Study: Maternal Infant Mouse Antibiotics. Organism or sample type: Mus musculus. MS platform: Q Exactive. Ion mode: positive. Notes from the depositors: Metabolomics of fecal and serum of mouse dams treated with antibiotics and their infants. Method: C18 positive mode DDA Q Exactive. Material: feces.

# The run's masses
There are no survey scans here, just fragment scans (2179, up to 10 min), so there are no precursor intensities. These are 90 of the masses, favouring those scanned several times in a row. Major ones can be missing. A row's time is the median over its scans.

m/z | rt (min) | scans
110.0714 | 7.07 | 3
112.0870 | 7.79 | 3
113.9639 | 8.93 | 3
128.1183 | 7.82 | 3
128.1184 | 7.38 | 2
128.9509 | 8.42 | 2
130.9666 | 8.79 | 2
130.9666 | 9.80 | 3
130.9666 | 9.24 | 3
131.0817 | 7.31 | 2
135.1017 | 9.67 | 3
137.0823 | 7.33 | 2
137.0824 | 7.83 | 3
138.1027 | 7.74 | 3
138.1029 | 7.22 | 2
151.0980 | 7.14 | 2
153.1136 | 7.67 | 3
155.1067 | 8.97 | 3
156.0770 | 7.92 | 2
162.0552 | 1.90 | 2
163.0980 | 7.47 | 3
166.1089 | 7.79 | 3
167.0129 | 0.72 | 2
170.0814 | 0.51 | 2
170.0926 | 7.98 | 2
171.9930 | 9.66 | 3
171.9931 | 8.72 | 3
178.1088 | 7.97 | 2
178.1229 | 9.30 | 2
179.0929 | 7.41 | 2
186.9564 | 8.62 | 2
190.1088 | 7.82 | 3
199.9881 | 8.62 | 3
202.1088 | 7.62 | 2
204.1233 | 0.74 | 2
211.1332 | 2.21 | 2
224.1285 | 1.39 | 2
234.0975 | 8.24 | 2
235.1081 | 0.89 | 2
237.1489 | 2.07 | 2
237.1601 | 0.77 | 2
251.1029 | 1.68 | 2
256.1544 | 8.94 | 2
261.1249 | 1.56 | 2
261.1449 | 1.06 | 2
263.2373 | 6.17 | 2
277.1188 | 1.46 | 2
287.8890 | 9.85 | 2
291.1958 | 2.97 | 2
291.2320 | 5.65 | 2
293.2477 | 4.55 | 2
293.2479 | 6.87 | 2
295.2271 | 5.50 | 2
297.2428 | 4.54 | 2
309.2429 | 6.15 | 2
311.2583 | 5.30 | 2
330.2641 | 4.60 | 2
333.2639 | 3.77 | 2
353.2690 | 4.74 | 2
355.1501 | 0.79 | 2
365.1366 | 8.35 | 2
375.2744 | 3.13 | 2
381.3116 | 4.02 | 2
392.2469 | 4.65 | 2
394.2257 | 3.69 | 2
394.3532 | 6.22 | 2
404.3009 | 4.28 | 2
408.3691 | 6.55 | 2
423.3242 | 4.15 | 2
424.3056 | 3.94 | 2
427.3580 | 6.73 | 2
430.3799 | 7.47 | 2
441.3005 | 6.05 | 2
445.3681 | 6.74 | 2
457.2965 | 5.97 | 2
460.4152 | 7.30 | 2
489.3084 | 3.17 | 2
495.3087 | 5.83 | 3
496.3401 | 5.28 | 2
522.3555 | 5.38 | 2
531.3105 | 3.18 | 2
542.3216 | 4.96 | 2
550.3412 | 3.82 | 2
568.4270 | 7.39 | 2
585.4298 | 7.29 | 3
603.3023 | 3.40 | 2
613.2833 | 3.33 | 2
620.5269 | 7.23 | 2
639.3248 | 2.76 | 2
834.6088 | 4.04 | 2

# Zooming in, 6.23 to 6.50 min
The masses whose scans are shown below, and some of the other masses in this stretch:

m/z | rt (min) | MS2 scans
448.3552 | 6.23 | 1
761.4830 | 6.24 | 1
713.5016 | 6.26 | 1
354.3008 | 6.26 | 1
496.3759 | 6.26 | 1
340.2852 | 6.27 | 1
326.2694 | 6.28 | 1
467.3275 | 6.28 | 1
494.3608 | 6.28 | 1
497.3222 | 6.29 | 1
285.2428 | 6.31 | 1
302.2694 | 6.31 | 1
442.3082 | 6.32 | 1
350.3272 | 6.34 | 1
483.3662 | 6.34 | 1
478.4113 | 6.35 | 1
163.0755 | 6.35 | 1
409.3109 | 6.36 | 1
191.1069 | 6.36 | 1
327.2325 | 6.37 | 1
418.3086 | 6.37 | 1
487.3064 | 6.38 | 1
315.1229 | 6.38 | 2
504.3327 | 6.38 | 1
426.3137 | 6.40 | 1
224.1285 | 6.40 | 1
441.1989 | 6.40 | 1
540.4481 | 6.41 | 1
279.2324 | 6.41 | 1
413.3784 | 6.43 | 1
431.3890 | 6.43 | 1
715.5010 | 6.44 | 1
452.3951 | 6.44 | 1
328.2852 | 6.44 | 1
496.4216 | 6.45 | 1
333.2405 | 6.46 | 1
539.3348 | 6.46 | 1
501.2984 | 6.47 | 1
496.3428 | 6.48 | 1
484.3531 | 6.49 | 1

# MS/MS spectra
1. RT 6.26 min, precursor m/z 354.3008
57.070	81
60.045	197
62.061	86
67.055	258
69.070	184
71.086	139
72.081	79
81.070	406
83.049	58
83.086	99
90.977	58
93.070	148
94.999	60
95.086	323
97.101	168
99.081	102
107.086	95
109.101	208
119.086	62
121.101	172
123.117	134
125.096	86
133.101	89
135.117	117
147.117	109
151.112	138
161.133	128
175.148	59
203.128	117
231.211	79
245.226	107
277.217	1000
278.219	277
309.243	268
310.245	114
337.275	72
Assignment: Composition C21H40NO3+; not identified further.
Assigned peaks:
  57.070: C4H9+
  60.045: C2H6NO+
  62.061: C2H8NO+
  67.055: C5H7+
  69.070: C5H9+
  71.086: C5H11+
  72.081: C4H10N+
  81.070: C6H9+
  83.049: C5H7O+
  83.086: C6H11+
  93.070: C7H9+
  95.086: C7H11+
  97.101: C7H13+
  99.081: C6H11O+
  107.086: C8H11+
  109.101: C8H13+
  119.086: C9H11+
  123.117: C9H15+
  125.096: C8H13O+
  133.101: C10H13+
  135.117: C10H15+
  147.117: C11H15+
  151.112: C10H15O+
  161.133: C12H17+
  175.148: C13H19+
  245.226: C18H29+
  277.217: C18H29O2+
  309.243: C19H33O3+ (loss of C2H7N)
  337.275: C21H37O3+ (loss of NH3)

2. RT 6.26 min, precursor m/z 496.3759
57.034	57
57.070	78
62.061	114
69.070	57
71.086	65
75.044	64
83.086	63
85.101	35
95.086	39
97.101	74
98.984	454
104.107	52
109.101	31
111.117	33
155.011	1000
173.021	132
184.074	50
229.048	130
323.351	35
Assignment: Lipid LPE O-20:0 (C25H54NO6P, [M+H]+); chains and positions are not fixed.
Assigned peaks:
  57.034: C3H5O+
  57.070: C4H9+
  62.061: C2H8NO+
  69.070: C5H9+
  71.086: C5H11+
  75.044: C3H7O2+
  83.086: C6H11+
  97.101: C7H13+
  98.984: H4O4P+
  104.107: C5H14NO+
  155.011: C3H8O5P+
  173.021: C3H10O6P+
  184.074: C5H15NO4P+

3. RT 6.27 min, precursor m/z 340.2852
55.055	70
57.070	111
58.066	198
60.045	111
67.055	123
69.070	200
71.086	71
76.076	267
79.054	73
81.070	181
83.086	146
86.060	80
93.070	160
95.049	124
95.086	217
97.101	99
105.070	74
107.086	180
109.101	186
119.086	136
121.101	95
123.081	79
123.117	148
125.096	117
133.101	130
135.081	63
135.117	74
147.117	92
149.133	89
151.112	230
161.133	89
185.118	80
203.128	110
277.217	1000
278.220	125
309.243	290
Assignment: Composition C20H38NO3+; not identified further.
Assigned peaks:
  55.055: C4H7+
  57.070: C4H9+
  58.066: C3H8N+
  60.045: C2H6NO+
  67.055: C5H7+
  69.070: C5H9+
  71.086: C5H11+
  76.076: C3H10NO+
  79.054: C6H7+
  81.070: C6H9+
  83.086: C6H11+
  86.060: C4H8NO+
  93.070: C7H9+
  95.049: C6H7O+
  95.086: C7H11+
  97.101: C7H13+
  105.070: C8H9+
  107.086: C8H11+
  109.101: C8H13+
  119.086: C9H11+
  123.081: C8H11O+
  123.117: C9H15+
  125.096: C8H13O+
  133.101: C10H13+
  135.081: C9H11O+
  135.117: C10H15+
  147.117: C11H15+
  149.133: C11H17+
  151.112: C10H15O+
  161.133: C12H17+
  185.118: C10H17O3+
  277.217: C18H29O2+
  309.243: C19H33O3+ (loss of CH5N)

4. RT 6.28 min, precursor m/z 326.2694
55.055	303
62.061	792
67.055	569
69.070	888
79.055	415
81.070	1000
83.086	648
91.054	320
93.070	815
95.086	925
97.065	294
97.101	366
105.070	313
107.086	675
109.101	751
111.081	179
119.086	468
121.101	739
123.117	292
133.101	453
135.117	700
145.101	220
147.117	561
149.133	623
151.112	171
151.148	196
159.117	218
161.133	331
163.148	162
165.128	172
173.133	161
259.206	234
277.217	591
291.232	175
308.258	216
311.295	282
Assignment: Composition C19H36NO3+; not identified further.
Assigned peaks:
  55.055: C4H7+
  62.061: C2H8NO+
  67.055: C5H7+
  69.070: C5H9+
  79.055: C6H7+
  81.070: C6H9+
  83.086: C6H11+
  91.054: C7H7+
  93.070: C7H9+
  95.086: C7H11+
  97.065: C6H9O+
  97.101: C7H13+
  105.070: C8H9+
  107.086: C8H11+
  109.101: C8H13+
  111.081: C7H11O+
  119.086: C9H11+
  123.117: C9H15+
  133.101: C10H13+
  135.117: C10H15+
  145.101: C11H13+
  147.117: C11H15+
  149.133: C11H17+
  151.112: C10H15O+
  151.148: C11H19+
  159.117: C12H15+
  161.133: C12H17+
  163.148: C12H19+
  165.128: C11H17O+
  173.133: C13H17+
  259.206: C18H27O+
  277.217: C18H29O2+
  291.232: C19H31O2+ (loss of H2O + NH3)
  308.258: C19H34NO2+ (loss of H2O)

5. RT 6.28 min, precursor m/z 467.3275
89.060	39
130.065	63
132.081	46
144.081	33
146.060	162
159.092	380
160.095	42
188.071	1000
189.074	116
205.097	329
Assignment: Lipid FA 18:2 amide of tryptophan (C29H42N2O3, [M+H]+), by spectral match. The chain is known only by its carbons and double bonds. (N-acyl amide).
Assigned peaks:
  130.065: C9H8N+
  132.081: C9H10N+
  144.081: C10H10N+
  146.060: C9H8NO+
  159.092: C10H11N2+
  188.071: C11H10NO2+
  205.097: C11H13N2O2+

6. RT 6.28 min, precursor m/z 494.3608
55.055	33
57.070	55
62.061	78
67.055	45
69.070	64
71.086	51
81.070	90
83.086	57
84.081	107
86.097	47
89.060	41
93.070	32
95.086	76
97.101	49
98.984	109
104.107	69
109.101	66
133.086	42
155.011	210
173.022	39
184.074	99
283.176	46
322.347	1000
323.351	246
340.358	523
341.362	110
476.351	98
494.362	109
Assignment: [M+H]+ of C25H52NO6P. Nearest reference: LPE O-20:1; the fit is partial. Double-bond position and branching are not determined. (ether lysophosphatidylethanolamine).
Assigned peaks:
  155.011: C3H8O5P+
  322.347: C22H44N+
  340.358: C22H46NO+
  476.351: C25H51NO5P+ (loss of H2O)
  494.362: C25H53NO6P+ (precursor)

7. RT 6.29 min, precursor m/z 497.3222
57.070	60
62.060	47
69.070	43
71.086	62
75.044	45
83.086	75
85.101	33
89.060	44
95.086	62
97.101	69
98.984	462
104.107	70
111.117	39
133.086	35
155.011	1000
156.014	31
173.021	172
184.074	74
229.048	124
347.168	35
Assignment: Lipid LPG O-18:1 (C24H49O8P, [M+H]+); chains and positions are not fixed.
Assigned peaks:
  57.070: C4H9+
  69.070: C5H9+
  71.086: C5H11+
  75.044: C3H7O2+
  83.086: C6H11+
  89.060: C4H9O2+
  95.086: C7H11+
  97.101: C7H13+
  98.984: H4O4P+
  155.011: C3H8O5P+
  173.021: C3H10O6P+
  229.048: C6H14O7P+

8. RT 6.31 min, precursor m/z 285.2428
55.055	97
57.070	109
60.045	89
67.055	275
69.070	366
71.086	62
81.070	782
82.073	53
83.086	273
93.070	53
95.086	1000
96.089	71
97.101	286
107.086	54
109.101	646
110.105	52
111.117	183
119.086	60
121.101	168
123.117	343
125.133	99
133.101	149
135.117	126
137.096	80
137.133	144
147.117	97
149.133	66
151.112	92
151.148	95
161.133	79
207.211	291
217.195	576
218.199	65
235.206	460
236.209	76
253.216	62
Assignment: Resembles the [M+H]+ spectrum of Nephrosteranic acid (CCCCCCCCCCCC1OC(=O)C(C)C1C(=O)O, m/z 299.2217); the precursor differs by +H2 -O. Likely C17H32O3, observed as [M+H]+. The link is tentative.
Assigned peaks:
  55.055: C4H7+
  57.070: C4H9+
  67.055: C5H7+
  69.070: C5H9+
  71.086: C5H11+
  81.070: C6H9+
  83.086: C6H11+
  93.070: C7H9+
  95.086: C7H11+
  97.101: C7H13+
  107.086: C8H11+
  109.101: C8H13+
  119.086: C9H11+
  123.117: C9H15+
  133.101: C10H13+
  135.117: C10H15+
  137.096: C9H13O+
  137.133: C10H17+
  147.117: C11H15+
  149.133: C11H17+
  151.112: C10H15O+
  207.211: C15H27+ (loss of C2H6O3)
  217.195: C16H25+
  235.206: C16H27O+

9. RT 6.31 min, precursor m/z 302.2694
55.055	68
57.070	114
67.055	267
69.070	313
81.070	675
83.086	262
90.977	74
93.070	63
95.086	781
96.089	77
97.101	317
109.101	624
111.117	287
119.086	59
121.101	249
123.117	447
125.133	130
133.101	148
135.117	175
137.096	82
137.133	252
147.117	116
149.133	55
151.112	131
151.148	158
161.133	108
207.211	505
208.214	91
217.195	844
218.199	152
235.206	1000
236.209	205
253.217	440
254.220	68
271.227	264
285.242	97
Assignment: Appears at about the same time as scan 8, and the two masses fit one molecule, C17H32O3, as [M+H]+ there and [M+NH4]+ here. That would make the ion C17H36NO3+.
Assigned peaks:
  55.055: C4H7+
  57.070: C4H9+
  67.055: C5H7+
  69.070: C5H9+
  81.070: C6H9+
  83.086: C6H11+
  93.070: C7H9+
  95.086: C7H11+
  97.101: C7H13+
  109.101: C8H13+
  111.117: C8H15+
  119.086: C9H11+
  123.117: C9H15+
  125.133: C9H17+
  133.101: C10H13+
  135.117: C10H15+
  137.096: C9H13O+
  137.133: C10H17+
  147.117: C11H15+
  149.133: C11H17+
  151.112: C10H15O+
  151.148: C11H19+
  161.133: C12H17+
  207.211: C15H27+
  217.195: C16H25+
  235.206: C16H27O+
  253.217: C16H29O2+
  271.227: C16H31O3+ (loss of CH5N)
  285.242: C17H33O3+ (loss of NH3)

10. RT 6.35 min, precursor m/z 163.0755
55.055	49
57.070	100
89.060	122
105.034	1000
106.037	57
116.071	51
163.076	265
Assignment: Composition C10H11O2+; not identified further. May be an in-source fragment.
Assigned peaks:
  55.055: C4H7+
  105.034: C7H5O+ (loss of C3H6O)
  163.076: C10H11O2+ (precursor)

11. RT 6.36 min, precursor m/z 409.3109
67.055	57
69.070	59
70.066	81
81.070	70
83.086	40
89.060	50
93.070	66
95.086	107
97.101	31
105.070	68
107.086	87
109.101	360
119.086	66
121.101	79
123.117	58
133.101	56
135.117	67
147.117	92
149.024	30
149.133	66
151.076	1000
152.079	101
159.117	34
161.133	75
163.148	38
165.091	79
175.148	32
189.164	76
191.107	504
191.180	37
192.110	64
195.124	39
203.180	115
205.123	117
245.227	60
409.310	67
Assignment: Composition C28H41O2+; not identified further.
Assigned peaks:
  67.055: C5H7+
  69.070: C5H9+
  81.070: C6H9+
  93.070: C7H9+
  95.086: C7H11+
  105.070: C8H9+
  107.086: C8H11+
  109.101: C8H13+
  119.086: C9H11+
  123.117: C9H15+
  133.101: C10H13+
  135.117: C10H15+
  147.117: C11H15+
  149.133: C11H17+
  151.076: C9H11O2+
  161.133: C12H17+
  165.091: C10H13O2+
  189.164: C14H21+
  191.107: C12H15O2+
  203.180: C15H23+
  205.123: C13H17O2+
  245.227: C18H29+
  409.310: C28H41O2+ (precursor)

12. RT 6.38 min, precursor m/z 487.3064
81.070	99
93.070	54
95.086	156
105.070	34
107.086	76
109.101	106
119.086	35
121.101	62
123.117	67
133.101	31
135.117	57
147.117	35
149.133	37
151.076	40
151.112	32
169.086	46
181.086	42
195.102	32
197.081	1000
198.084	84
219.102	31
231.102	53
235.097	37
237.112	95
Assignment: Composition C29H43O6+; not identified further. Likely class: Prenol lipids.
Assigned peaks:
  81.070: C6H9+
  93.070: C7H9+
  95.086: C7H11+
  107.086: C8H11+
  109.101: C8H13+
  123.117: C9H15+
  135.117: C10H15+
  169.086: C9H13O3+
  181.086: C10H13O3+
  197.081: C10H13O4+
  231.102: C14H15O3+
  237.112: C13H17O4+

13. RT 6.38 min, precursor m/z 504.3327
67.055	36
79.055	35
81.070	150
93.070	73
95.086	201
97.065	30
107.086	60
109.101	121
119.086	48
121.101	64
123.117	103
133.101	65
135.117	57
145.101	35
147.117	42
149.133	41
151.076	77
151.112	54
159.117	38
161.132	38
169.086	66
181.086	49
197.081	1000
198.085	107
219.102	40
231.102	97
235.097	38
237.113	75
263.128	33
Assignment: Composition C29H46NO6+; not identified further.
Assigned peaks:
  81.070: C6H9+
  93.070: C7H9+
  95.086: C7H11+
  107.086: C8H11+
  109.101: C8H13+
  119.086: C9H11+
  123.117: C9H15+
  133.101: C10H13+
  135.117: C10H15+
  147.117: C11H15+
  149.133: C11H17+
  151.076: C9H11O2+
  151.112: C10H15O+
  169.086: C9H13O3+
  181.086: C10H13O3+
  197.081: C10H13O4+
  219.102: C13H15O3+
  231.102: C14H15O3+
  237.113: C13H17O4+

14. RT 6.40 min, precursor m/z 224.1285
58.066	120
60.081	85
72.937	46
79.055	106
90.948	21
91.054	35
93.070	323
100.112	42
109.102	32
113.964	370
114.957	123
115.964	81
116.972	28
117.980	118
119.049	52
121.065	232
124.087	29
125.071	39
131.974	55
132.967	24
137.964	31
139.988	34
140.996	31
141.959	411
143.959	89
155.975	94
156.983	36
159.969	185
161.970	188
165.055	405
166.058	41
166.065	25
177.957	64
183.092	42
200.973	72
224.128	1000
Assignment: Composition C12H18NO3+; not identified further.

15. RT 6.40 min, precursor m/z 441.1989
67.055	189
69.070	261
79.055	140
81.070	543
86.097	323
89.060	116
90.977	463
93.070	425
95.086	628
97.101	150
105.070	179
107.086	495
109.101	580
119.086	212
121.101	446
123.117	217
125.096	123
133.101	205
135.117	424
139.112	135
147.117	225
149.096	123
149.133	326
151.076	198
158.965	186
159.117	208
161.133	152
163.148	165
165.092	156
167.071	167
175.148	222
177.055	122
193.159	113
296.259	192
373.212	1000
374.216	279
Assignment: By mass alone: 167.071 C9H11O3+, 165.092 C10H13O2+, 163.148 C12H19+, 161.133 C12H17+, 159.117 C12H15+, 149.133 C11H17+, 149.096 C10H13O+, 147.117 C11H15+, 139.112 C9H15O+, 135.117 C10H15+, 133.101 C10H13+, 125.096 C8H13O+, 123.117 C9H15+, 119.086 C9H11+, 109.101 C8H13+, 107.086 C8H11+, 105.070 C8H9+, 97.101 C7H13+, 95.086 C7H11+, 93.070 C7H9+, 89.060 C4H9O2+, 86.097 C5H12N+, 81.070 C6H9+, 79.055 C6H7+, 69.070 C5H9+, 67.055 C5H7+.

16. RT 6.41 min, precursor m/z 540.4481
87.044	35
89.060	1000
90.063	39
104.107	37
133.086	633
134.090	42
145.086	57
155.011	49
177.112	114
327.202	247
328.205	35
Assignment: [M+NH4]+ of C28H58O8; a weak lead is CCCCCCCCCCCCCCOCCOCCOCCOCCOCCOCCOCCO or something close to it. Likely class: Organooxygen compounds.
Assigned peaks:
  145.086: C7H13O3+
  327.202: C14H31O8+

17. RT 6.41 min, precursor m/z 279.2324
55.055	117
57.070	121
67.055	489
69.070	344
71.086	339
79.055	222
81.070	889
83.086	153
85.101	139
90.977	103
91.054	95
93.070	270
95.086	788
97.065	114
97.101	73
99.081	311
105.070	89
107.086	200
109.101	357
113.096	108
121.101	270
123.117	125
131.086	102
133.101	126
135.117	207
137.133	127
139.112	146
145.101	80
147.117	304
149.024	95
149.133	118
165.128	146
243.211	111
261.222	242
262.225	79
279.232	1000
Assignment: Composition C18H31O2+; not identified further. Likely class: Fatty Acyls.
Assigned peaks:
  55.055: C4H7+
  57.070: C4H9+
  67.055: C5H7+
  69.070: C5H9+
  71.086: C5H11+
  79.055: C6H7+
  81.070: C6H9+
  83.086: C6H11+
  85.101: C6H13+
  91.054: C7H7+
  93.070: C7H9+
  95.086: C7H11+
  97.065: C6H9O+
  97.101: C7H13+
  99.081: C6H11O+
  105.070: C8H9+
  107.086: C8H11+
  109.101: C8H13+
  113.096: C7H13O+
  123.117: C9H15+
  131.086: C10H11+
  133.101: C10H13+
  135.117: C10H15+
  137.133: C10H17+
  139.112: C9H15O+
  145.101: C11H13+
  147.117: C11H15+
  149.133: C11H17+
  165.128: C11H17O+
  243.211: C18H27+ (loss of 2 H2O)
  261.222: C18H29O+ (loss of H2O)
  279.232: C18H31O2+ (precursor)

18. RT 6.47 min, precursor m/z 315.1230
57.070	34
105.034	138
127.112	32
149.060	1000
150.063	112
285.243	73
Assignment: [M+H]+ of C18H18O5, probably Diethylene glycol dibenzoate, O=C(OCCOCCOC(=O)c1ccccc1)c1ccccc1.
Possible structures for C18H18O5 [M+H]+ (probability):
  Diethylene glycol dibenzoate, O=C(OCCOCCOC(=O)c1ccccc1)c1ccccc1 (0.83)
  something else (0.17)
Assigned peaks:
  105.034: C7H5O+ benzoyl
  149.060: C9H9O2+

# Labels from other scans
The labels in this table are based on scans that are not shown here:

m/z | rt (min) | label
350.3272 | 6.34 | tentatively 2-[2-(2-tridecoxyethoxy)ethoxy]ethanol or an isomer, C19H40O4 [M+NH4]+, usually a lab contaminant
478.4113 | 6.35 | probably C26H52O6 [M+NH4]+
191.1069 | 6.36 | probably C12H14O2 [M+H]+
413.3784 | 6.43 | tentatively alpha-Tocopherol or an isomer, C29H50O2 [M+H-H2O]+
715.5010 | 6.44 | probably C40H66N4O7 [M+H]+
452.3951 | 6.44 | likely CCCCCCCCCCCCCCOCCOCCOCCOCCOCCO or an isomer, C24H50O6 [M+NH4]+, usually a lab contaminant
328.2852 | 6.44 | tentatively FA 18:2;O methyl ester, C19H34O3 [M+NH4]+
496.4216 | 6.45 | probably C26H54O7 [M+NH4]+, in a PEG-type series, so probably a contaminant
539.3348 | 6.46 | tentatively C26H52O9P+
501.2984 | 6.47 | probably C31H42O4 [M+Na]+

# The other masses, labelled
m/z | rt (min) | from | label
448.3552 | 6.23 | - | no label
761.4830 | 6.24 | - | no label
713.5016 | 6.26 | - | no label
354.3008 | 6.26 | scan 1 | C21H40NO3+
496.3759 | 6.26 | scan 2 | LPE O-20:0, C25H54NO6P [M+H]+
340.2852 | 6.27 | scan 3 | C20H38NO3+
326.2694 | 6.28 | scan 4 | C19H36NO3+
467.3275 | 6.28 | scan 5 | putatively FA 18:2 amide of tryptophan, C29H42N2O3 [M+H]+
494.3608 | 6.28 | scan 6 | tentatively LPE O-20:1 or an isomer, C25H52NO6P [M+H]+
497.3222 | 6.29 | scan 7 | LPG O-18:1, C24H49O8P [M+H]+
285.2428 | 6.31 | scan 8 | probably C17H32O3 [M+H]+
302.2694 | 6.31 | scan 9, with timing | probably [M+NH4]+ of the molecule that gives 285.2428 (C17H32O3)
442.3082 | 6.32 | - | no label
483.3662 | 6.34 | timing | probably [M+Na]+ of the molecule that gives 478.4113 (C26H52O6)
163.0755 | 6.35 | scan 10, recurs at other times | C10H11O2+ (perhaps background, or a peak's tail)
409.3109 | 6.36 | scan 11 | C28H41O2+
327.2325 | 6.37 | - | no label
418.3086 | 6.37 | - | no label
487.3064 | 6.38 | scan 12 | C29H43O6+
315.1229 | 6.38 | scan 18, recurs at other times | likely Diethylene glycol dibenzoate, C18H18O5 [M+H]+, usually a lab contaminant (perhaps background, or a peak's tail)
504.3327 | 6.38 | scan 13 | C29H46NO6+
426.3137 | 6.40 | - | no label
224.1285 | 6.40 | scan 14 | probably C12H18NO3+
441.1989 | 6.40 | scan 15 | no label
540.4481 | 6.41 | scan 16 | tentatively CCCCCCCCCCCCCCOCCOCCOCCOCCOCCOCCOCCO or an isomer, C28H58O8 [M+NH4]+, usually a lab contaminant
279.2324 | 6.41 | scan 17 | C18H31O2+
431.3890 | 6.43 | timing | probably [M+H]+ of the molecule that gives 413.3784 (tentatively alpha-Tocopherol or an isomer)
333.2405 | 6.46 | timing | probably [M+Na]+ of the molecule that gives 328.2852 (tentatively FA 18:2;O methyl ester)
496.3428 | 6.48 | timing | probably [M+NH4]+ of the molecule that gives 501.2984 (C31H42O4)
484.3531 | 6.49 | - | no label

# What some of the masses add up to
- At 6.31 min, 2 masses probably come from one molecule, C17H32O3: 285.2428 [M+H]+ and 302.2694 [M+NH4]+.
- At 6.35 min, 2 masses probably come from one molecule, C26H52O6: 478.4113 [M+NH4]+ and 483.3662 [M+Na]+.
- At 6.43 min, 2 masses probably come from one molecule, tentatively alpha-Tocopherol or an isomer (C29H50O2): 413.3784 [M+H-H2O]+ and 431.3890 [M+H]+.
- At 6.44 min, 2 masses probably come from one molecule, tentatively FA 18:2;O methyl ester (C19H34O3): 328.2852 [M+NH4]+ and 333.2405 [M+Na]+.
- At 6.47 min, 2 masses probably come from one molecule, C31H42O4: 501.2984 [M+Na]+ and 496.3428 [M+NH4]+.